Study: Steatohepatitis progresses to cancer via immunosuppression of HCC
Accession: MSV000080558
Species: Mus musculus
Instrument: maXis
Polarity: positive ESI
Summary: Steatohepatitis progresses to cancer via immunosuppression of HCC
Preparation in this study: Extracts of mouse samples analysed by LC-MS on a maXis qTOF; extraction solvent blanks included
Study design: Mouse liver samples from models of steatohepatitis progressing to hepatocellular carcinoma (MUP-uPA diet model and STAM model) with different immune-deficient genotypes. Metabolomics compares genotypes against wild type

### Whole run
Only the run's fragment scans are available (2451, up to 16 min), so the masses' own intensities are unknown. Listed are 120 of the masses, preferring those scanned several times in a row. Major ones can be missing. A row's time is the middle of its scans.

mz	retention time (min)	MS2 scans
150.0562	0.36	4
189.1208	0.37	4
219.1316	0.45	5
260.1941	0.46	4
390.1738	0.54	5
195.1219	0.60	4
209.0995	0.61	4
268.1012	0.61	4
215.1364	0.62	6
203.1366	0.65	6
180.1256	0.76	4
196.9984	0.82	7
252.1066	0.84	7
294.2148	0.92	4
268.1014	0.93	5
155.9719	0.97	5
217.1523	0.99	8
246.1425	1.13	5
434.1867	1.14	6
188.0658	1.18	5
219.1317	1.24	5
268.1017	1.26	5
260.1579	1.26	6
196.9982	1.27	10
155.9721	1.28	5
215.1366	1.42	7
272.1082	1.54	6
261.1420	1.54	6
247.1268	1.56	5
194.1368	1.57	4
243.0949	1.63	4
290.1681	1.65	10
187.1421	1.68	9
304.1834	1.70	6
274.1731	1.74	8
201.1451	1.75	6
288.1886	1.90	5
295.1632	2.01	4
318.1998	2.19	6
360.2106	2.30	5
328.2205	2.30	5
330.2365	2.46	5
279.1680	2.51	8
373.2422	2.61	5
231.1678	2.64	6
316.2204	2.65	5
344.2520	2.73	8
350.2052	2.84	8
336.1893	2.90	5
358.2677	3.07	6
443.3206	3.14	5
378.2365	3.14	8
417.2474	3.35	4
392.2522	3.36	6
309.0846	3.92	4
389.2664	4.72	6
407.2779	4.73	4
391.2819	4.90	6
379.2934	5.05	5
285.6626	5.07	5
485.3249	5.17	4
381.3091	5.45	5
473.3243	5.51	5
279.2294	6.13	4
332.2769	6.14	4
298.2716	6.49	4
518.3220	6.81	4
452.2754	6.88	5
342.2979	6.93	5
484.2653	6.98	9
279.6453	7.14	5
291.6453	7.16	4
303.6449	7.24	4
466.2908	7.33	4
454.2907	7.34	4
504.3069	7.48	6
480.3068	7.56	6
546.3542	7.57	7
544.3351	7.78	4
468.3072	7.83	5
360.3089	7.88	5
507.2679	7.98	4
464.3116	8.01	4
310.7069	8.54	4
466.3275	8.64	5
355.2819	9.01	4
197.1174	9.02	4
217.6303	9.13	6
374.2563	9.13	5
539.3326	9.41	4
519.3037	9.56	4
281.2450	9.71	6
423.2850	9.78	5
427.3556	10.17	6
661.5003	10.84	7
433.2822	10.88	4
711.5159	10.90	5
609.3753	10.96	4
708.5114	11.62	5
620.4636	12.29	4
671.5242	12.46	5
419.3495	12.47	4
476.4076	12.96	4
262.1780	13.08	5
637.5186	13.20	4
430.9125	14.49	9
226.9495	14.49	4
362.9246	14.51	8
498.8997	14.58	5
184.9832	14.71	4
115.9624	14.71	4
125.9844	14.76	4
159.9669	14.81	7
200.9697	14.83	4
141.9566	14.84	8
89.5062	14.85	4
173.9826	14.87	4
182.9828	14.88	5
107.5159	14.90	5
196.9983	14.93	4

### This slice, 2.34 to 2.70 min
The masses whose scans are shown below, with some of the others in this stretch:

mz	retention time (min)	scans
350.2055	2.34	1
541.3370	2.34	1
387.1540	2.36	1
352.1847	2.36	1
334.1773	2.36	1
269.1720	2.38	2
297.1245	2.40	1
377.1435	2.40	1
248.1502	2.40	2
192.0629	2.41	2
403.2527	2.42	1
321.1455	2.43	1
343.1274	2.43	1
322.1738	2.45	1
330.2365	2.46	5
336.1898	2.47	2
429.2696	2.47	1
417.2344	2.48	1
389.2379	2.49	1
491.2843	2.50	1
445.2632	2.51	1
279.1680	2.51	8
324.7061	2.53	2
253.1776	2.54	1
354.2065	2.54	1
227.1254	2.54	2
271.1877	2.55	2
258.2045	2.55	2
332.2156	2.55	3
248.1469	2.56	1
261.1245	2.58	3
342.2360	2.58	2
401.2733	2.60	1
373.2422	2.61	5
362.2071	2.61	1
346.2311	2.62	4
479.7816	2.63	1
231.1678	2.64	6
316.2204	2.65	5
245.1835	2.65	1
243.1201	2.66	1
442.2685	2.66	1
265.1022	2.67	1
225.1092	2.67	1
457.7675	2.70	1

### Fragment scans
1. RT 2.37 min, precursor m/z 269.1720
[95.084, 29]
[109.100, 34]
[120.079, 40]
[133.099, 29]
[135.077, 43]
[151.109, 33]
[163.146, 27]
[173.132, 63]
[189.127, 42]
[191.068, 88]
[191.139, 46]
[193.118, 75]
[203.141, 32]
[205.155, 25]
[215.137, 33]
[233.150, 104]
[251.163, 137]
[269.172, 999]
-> Losses from the precursor: H2O to 251.163, 2 H2O to 233.150, CH2O2 + H2O to 205.155.

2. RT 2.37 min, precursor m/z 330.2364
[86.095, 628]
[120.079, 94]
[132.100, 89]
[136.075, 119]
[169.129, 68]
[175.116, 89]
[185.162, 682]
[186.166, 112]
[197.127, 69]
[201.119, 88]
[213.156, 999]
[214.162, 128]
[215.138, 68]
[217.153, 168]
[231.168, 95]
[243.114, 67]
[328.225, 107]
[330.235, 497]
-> Ion formula probably C16H32N3O4+. This scan alone may not settle the call.

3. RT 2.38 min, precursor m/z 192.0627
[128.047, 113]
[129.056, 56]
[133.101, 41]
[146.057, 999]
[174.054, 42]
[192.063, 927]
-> Candidate ion formulas, none certain: C8H11NNaO3+ 0.10. Losses from the precursor: CH2O2 to 146.057, CH2O2 + H2O to 128.047.

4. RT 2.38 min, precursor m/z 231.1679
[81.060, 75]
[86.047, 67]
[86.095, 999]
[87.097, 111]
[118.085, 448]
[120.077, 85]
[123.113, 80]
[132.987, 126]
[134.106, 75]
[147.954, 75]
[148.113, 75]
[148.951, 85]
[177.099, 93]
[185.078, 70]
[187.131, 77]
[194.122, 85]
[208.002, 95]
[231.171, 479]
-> Ion C11H23N2O3+, likely [M+H]+ of C11H22N2O3; structure open. This scan alone may not settle the call.
Assigned peaks:
- m/z 86.095 C5H12N+
- m/z 118.085 C5H12NO2+
- m/z 148.113 C10H14N+
- m/z 187.131 C10H19O3+ loss of CH4N2
- m/z 231.171 C11H23N2O3+ (precursor)

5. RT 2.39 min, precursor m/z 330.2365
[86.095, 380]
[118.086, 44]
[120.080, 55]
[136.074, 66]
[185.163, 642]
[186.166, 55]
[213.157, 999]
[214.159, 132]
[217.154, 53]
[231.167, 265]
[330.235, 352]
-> Ion formula C16H32N3O4+; adduct and structure open.

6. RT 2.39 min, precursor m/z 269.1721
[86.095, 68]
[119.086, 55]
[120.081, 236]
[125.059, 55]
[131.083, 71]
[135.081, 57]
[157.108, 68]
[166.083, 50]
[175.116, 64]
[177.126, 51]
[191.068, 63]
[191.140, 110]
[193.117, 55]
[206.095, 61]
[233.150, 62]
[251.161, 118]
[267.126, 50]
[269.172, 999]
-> Losses from the precursor: H2O to 251.161, 2 H2O to 233.150. Small ions: 119.086 C9H11+, 86.095 C5H12N+. Commonly read as 86.095 (leucine or isoleucine immonium), though other structures fit.

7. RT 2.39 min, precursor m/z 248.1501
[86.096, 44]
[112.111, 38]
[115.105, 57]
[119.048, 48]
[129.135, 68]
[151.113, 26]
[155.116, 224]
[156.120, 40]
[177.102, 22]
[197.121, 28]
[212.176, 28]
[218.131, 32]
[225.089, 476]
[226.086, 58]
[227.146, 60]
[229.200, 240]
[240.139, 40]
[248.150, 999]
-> Ion formula probably C11H22NO5+. This scan alone may not settle the call.

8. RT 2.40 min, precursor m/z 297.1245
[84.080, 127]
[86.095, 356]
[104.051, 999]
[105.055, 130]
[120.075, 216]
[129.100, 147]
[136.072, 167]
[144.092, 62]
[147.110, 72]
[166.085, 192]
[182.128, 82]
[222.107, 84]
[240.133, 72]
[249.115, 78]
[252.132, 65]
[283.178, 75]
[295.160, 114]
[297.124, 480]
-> Ion C14H21N2O3S+, likely [M+H]+ of C14H20N2O3S; structure open. This scan alone may not settle the call.
Assigned peaks:
- m/z 84.080 C5H10N+
- m/z 86.095 C5H12N+
- m/z 104.051 C4H10NS+
- m/z 129.100 C6H13N2O+
- m/z 166.085 C9H12NO2+
- m/z 297.124 C14H21N2O3S+ (precursor)

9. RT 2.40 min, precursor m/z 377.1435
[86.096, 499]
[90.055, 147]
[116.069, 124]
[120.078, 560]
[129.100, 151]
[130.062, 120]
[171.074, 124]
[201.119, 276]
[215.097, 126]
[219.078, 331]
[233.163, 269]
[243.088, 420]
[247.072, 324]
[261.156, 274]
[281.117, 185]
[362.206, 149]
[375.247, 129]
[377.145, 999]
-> [M+H]+ of C17H20N4O6; probably Riboflavin, Cc1cc2nc3c(=O)[nH]c(=O)nc-3n(CC(O)C(O)C(O)CO)c2cc1C or a near isomer. This scan alone may not settle the call.
Candidates for C17H20N4O6 [M+H]+, with the chance of each:
- Riboflavin, Cc1cc2nc3c(=O)[nH]c(=O)nc-3n(CC(O)C(O)C(O)CO)c2cc1C, p=0.45
- Cc1ccc2c(nc3c(=O)[nH]c(=O)nc-3n2CC(O)C(O)C(O)CO)c1C, p=0.07
- Cc1ccc2nc3c(=O)[nH]c(=O)nc-3n(CC(O)C(O)C(O)CO)c2c1C, p=0.03
- none of these, p=0.45
Assigned peaks:
- m/z 86.096 C5H12N+
- m/z 90.055 C3H8NO2+
- m/z 116.069 C5H10NO2+
- m/z 129.100 C6H13N2O+
- m/z 233.163 C14H21N2O+
- m/z 247.072 C12H11N2O4+
- m/z 377.145 C17H21N4O6+ (precursor)

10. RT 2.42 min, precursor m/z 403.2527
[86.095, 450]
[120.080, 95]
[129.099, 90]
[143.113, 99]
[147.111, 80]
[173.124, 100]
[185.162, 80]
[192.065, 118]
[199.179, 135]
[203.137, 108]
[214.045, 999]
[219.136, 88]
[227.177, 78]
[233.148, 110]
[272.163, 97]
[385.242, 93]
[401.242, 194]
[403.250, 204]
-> Ion C18H35N4O6+, likely [M+H]+ of C18H34N4O6; structure open. This scan alone may not settle the call.
Assigned peaks:
- m/z 86.095 C5H12N+
- m/z 120.080 C8H10N+
- m/z 147.111 C6H15N2O2+
- m/z 192.065 C10H10NO3+
- m/z 199.179 C11H23N2O+
- m/z 203.137 C9H19N2O3+
- m/z 214.045 C7H8N3O5+
- m/z 233.148 C10H21N2O4+
- m/z 385.242 C18H33N4O5+ loss of H2O
- m/z 403.250 C18H35N4O6+ (precursor)

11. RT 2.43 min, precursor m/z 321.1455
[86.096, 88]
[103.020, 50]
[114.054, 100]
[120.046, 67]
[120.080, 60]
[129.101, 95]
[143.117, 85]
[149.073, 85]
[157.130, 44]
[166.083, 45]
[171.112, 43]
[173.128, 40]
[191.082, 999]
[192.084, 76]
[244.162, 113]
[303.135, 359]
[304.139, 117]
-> Candidate ion formulas, none certain: C16H21N2O5+ 0.45; C13H25N2O5S+ 0.14. Losses from the precursor: H2O to 303.135. Small ions: 86.096 C5H12N+.

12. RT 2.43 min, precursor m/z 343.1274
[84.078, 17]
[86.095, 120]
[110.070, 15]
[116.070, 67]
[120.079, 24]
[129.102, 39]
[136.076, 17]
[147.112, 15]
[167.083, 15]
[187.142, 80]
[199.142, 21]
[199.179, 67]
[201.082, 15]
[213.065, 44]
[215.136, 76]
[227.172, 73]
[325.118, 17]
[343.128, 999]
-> Losses from the precursor: H2O to 325.118. Small ions: 116.070 C5H10NO2+, 86.095 C5H12N+. Commonly read as 86.095 (leucine or isoleucine immonium), though other structures fit.

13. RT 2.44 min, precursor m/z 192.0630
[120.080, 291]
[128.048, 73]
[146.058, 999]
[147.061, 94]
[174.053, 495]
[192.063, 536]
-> Candidate ion formulas, none certain: C8H11NNaO3+ 0.33. Losses from the precursor: H2O to 174.053, CH2O2 to 146.058.

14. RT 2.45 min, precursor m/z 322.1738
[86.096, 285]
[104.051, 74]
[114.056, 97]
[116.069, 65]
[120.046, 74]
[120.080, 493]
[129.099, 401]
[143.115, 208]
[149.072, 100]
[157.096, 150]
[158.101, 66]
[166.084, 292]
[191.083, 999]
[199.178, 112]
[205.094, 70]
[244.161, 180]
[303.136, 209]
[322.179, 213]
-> Ion C16H24N3O4+, likely [M+H]+ of C16H23N3O4; structure open.
Assigned peaks:
- m/z 86.096 C5H12N+
- m/z 104.051 C7H6N+
- m/z 114.056 C5H8NO2+
- m/z 120.080 C8H10N+
- m/z 149.072 C8H9N2O+
- m/z 157.096 C7H13N2O2+
- m/z 191.083 C10H11N2O2+
- m/z 322.179 C16H24N3O4+ (precursor)

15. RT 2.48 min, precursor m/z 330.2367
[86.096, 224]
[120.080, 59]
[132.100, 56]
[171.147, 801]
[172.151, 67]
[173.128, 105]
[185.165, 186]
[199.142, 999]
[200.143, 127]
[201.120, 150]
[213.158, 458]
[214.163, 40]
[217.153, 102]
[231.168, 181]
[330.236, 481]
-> Ion C16H32N3O4+, likely [M+H]+ of C16H31N3O4; structure open.
Candidates for C16H31N3O4 [M+H]+, with the chance of each:
- Leu-Val-Val, CC(C)CC(N)C(=O)NC(C(=O)NC(C(=O)O)C(C)C)C(C)C, p=0.08
- Ile-Val-Val, CCC(C)C(N)C(=O)NC(C(=O)NC(C(=O)O)C(C)C)C(C)C, p=0.04
- none of these, p=0.88
Assigned peaks:
- m/z 86.096 C5H12N+
- m/z 120.080 C8H10N+
- m/z 132.100 C6H14NO2+
- m/z 171.147 C9H19N2O+
- m/z 173.128 C8H17N2O2+
- m/z 185.165 C10H21N2O+
- m/z 199.142 C10H19N2O2+
- m/z 213.158 C11H21N2O2+
- m/z 217.153 C10H21N2O3+
- m/z 231.168 C11H23N2O3+ loss of C5H9NO
- m/z 330.236 C16H32N3O4+ (precursor)

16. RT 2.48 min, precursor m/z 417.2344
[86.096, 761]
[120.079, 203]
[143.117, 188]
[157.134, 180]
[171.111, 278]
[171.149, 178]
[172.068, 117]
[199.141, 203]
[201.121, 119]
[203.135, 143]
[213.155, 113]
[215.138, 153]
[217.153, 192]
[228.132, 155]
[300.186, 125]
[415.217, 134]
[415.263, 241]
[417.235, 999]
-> Ion C18H33N4O7+, likely [M+H]+ of C18H32N4O7; structure open. This scan alone may not settle the call.
Assigned peaks:
- m/z 86.096 C5H12N+
- m/z 143.117 C7H15N2O+
- m/z 157.134 C8H17N2O+
- m/z 171.149 C9H19N2O+
- m/z 201.121 C9H17N2O3+
- m/z 215.138 C10H19N2O3+
- m/z 217.153 C10H21N2O3+
- m/z 228.132 C10H18N3O3+
- m/z 417.235 C18H33N4O7+ (precursor)

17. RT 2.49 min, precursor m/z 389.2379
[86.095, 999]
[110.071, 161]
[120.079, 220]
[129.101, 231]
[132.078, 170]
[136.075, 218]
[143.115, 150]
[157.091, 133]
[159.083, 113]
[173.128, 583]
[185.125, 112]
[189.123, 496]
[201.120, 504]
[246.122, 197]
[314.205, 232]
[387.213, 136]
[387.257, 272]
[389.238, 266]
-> Ion C17H33N4O6+, likely [M+H]+ of C17H32N4O6; structure open. Likely class: Polypeptides. This scan alone may not settle the call.
Assigned peaks:
- m/z 86.095 C5H12N+
- m/z 110.071 C5H8N3+
- m/z 129.101 C6H13N2O+
- m/z 136.075 C8H10NO+
- m/z 173.128 C8H17N2O2+
- m/z 189.123 C8H17N2O3+
- m/z 314.205 C15H28N3O4+ loss of C2H5NO2
- m/z 389.238 C17H33N4O6+ (precursor)

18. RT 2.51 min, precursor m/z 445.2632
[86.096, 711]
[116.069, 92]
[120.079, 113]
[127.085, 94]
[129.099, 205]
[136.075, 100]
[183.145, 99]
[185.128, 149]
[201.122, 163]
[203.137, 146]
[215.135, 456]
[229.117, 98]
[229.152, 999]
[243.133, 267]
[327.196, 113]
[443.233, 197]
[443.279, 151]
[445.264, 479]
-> Ion C20H37N4O7+, likely [M+H]+ of C20H36N4O7; structure open. This scan alone may not settle the call.
Assigned peaks:
- m/z 86.096 C5H12N+
- m/z 136.075 C8H10NO+
- m/z 185.128 C9H17N2O2+
- m/z 201.122 C9H17N2O3+
- m/z 203.137 C9H19N2O3+
- m/z 229.117 C10H17N2O4+
- m/z 229.152 C11H21N2O3+
- m/z 243.133 C11H19N2O4+
- m/z 445.264 C20H37N4O7+ (precursor)

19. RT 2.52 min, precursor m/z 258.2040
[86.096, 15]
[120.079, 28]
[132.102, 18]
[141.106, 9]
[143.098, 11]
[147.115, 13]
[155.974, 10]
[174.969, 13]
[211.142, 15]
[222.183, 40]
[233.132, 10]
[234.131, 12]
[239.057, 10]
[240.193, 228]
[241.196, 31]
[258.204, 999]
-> Ion C14H28NO3+, likely [M+H]+ of C14H27NO3; structure open. This scan alone may not settle the call.
Assigned peaks:
- m/z 86.096 C5H12N+
- m/z 120.079 C8H10N+
- m/z 132.102 C6H14NO2+
- m/z 147.115 C11H15+
- m/z 222.183 C14H24NO+ loss of 2 H2O
- m/z 240.193 C14H26NO2+ loss of H2O
- m/z 258.204 C14H28NO3+ (precursor)

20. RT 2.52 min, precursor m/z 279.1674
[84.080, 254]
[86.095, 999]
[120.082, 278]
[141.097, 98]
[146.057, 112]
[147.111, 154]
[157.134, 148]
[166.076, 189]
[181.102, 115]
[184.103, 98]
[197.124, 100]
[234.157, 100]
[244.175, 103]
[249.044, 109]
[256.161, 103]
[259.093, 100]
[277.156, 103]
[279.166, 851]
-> Small ions: 147.111 C6H15N2O2+, 86.095 C5H12N+, 84.080 C5H10N+. Commonly read as 86.095 (leucine or isoleucine immonium), 84.080 (lysine or pipecolate immonium), though other structures fit.

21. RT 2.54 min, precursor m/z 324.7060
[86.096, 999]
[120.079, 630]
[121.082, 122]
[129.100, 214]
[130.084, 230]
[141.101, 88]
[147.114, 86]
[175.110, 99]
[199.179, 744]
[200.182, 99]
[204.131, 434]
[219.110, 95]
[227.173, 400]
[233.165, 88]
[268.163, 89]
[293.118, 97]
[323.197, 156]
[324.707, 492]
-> Small ions: 86.096 C5H12N+. Commonly read as 86.096 (leucine or isoleucine immonium), though other structures fit.

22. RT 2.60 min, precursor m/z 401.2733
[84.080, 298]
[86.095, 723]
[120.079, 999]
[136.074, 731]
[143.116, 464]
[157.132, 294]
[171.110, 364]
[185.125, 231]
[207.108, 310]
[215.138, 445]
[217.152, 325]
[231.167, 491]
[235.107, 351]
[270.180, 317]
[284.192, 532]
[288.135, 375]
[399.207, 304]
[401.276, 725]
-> Ion formula probably C19H37N4O5+. This spectrum alone may not be enough to confirm it.
Assigned peaks:
- m/z 84.080 C5H10N+
- m/z 86.095 C5H12N+
- m/z 120.079 C8H10N+
- m/z 136.074 C8H10NO+
- m/z 143.116 C7H15N2O+
- m/z 157.132 C8H17N2O+
- m/z 207.108 C6H15N4O4+
- m/z 215.138 C10H19N2O3+
- m/z 217.152 C10H21N2O3+
- m/z 270.180 C13H24N3O3+
- m/z 401.276 C19H37N4O5+ (precursor)

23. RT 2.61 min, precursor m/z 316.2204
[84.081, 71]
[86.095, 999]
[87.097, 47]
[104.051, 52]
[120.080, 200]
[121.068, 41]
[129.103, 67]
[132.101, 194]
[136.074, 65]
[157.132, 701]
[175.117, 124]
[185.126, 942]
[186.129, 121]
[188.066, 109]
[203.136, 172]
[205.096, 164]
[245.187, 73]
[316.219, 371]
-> Ion C15H30N3O4+, likely [M+H]+ of C15H29N3O4; structure open.
Assigned peaks:
- m/z 84.081 C5H10N+
- m/z 86.095 C5H12N+
- m/z 104.051 C7H6N+
- m/z 120.080 C8H10N+
- m/z 129.103 C6H13N2O+
- m/z 132.101 C6H14NO2+
- m/z 136.074 C8H10NO+
- m/z 157.132 C8H17N2O+
- m/z 188.066 C6H10N3O4+
- m/z 245.187 C12H25N2O3+ loss of C3H5NO
- m/z 316.219 C15H30N3O4+ (precursor)

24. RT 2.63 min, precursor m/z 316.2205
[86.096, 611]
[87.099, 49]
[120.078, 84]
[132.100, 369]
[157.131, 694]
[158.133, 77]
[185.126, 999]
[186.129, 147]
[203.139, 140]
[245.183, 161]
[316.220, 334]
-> Ion C15H30N3O4+, likely [M+H]+ of C15H29N3O4; structure open.
Assigned peaks:
- m/z 86.096 C5H12N+
- m/z 132.100 C6H14NO2+
- m/z 185.126 C9H17N2O2+
- m/z 203.139 C9H19N2O3+
- m/z 316.220 C15H30N3O4+ (precursor)

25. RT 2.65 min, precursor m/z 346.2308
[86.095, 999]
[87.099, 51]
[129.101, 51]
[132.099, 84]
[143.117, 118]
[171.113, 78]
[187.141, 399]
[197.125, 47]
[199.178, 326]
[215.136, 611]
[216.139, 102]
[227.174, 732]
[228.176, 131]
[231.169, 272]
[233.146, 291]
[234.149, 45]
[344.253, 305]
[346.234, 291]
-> Tentatively Ile-Thr-Leu, CCC(C)C(N)C(=O)NC(C(=O)NC(CC(C)C)C(=O)O)C(C)O or a related isomer (C16H31N3O5, [M+H]+). Likely class: Polypeptides.
Assigned peaks:
- m/z 86.095 C5H12N+
- m/z 129.101 C6H13N2O+
- m/z 143.117 C7H15N2O+
- m/z 171.113 C8H15N2O2+
- m/z 199.178 C11H23N2O+
- m/z 227.174 C12H23N2O2+
- m/z 231.169 C11H23N2O3+
- m/z 346.234 C16H32N3O5+ (precursor)

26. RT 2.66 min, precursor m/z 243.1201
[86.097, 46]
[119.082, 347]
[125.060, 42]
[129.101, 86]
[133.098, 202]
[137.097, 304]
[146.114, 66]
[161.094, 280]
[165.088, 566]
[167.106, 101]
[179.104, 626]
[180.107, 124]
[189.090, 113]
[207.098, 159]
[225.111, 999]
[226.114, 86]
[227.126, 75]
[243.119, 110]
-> Ion formula probably C12H19O5+. Another ion of the same compound would help confirm this. Much of the strong signal is not assigned to this ion.

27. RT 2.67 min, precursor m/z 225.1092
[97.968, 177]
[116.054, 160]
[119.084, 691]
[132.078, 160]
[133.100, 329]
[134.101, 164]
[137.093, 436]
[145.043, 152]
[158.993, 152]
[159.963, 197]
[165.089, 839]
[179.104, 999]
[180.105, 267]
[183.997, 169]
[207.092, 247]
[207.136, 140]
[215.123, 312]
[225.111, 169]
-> Losses from the precursor: CH2O2 to 179.104, C2H4O2 to 165.089.

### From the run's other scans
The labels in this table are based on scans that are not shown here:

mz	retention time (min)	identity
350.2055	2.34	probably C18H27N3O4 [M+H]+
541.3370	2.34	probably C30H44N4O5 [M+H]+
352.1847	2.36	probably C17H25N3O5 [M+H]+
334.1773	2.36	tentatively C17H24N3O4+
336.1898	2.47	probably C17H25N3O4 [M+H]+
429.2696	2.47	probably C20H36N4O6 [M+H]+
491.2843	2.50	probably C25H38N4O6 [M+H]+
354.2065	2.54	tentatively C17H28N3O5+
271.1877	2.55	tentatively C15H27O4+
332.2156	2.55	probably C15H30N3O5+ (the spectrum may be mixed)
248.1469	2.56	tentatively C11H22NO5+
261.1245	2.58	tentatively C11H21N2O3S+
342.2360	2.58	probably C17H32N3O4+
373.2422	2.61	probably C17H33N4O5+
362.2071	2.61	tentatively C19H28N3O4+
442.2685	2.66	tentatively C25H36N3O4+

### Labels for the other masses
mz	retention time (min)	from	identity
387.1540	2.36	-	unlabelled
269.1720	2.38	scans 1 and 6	unlabelled
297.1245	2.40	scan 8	probably C14H20N2O3S [M+H]+
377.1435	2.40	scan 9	likely Riboflavin or an isomer, C17H20N4O6 [M+H]+
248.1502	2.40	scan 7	tentatively C11H22NO5+
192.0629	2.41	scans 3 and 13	unlabelled
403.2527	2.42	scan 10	probably C18H34N4O6 [M+H]+
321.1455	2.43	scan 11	unlabelled
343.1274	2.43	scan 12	unlabelled
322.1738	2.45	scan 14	probably C16H23N3O4 [M+H]+
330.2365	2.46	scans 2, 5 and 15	probably C16H31N3O4 [M+H]+
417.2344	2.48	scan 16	probably C18H32N4O7 [M+H]+
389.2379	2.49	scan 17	probably C17H32N4O6 [M+H]+
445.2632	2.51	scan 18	probably C20H36N4O7 [M+H]+
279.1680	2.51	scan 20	unlabelled
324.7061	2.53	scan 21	unlabelled
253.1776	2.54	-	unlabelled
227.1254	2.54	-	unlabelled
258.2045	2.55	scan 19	probably C14H27NO3 [M+H]+
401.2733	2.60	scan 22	tentatively C19H37N4O5+
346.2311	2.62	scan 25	tentatively Ile-Thr-Leu or an isomer, C16H31N3O5 [M+H]+
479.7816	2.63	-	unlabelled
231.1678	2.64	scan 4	probably C11H22N2O3 [M+H]+
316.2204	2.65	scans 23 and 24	probably C15H29N3O4 [M+H]+
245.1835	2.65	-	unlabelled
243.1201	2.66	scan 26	tentatively C12H19O5+ (the spectrum may be mixed)
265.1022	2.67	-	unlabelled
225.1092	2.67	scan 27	unlabelled
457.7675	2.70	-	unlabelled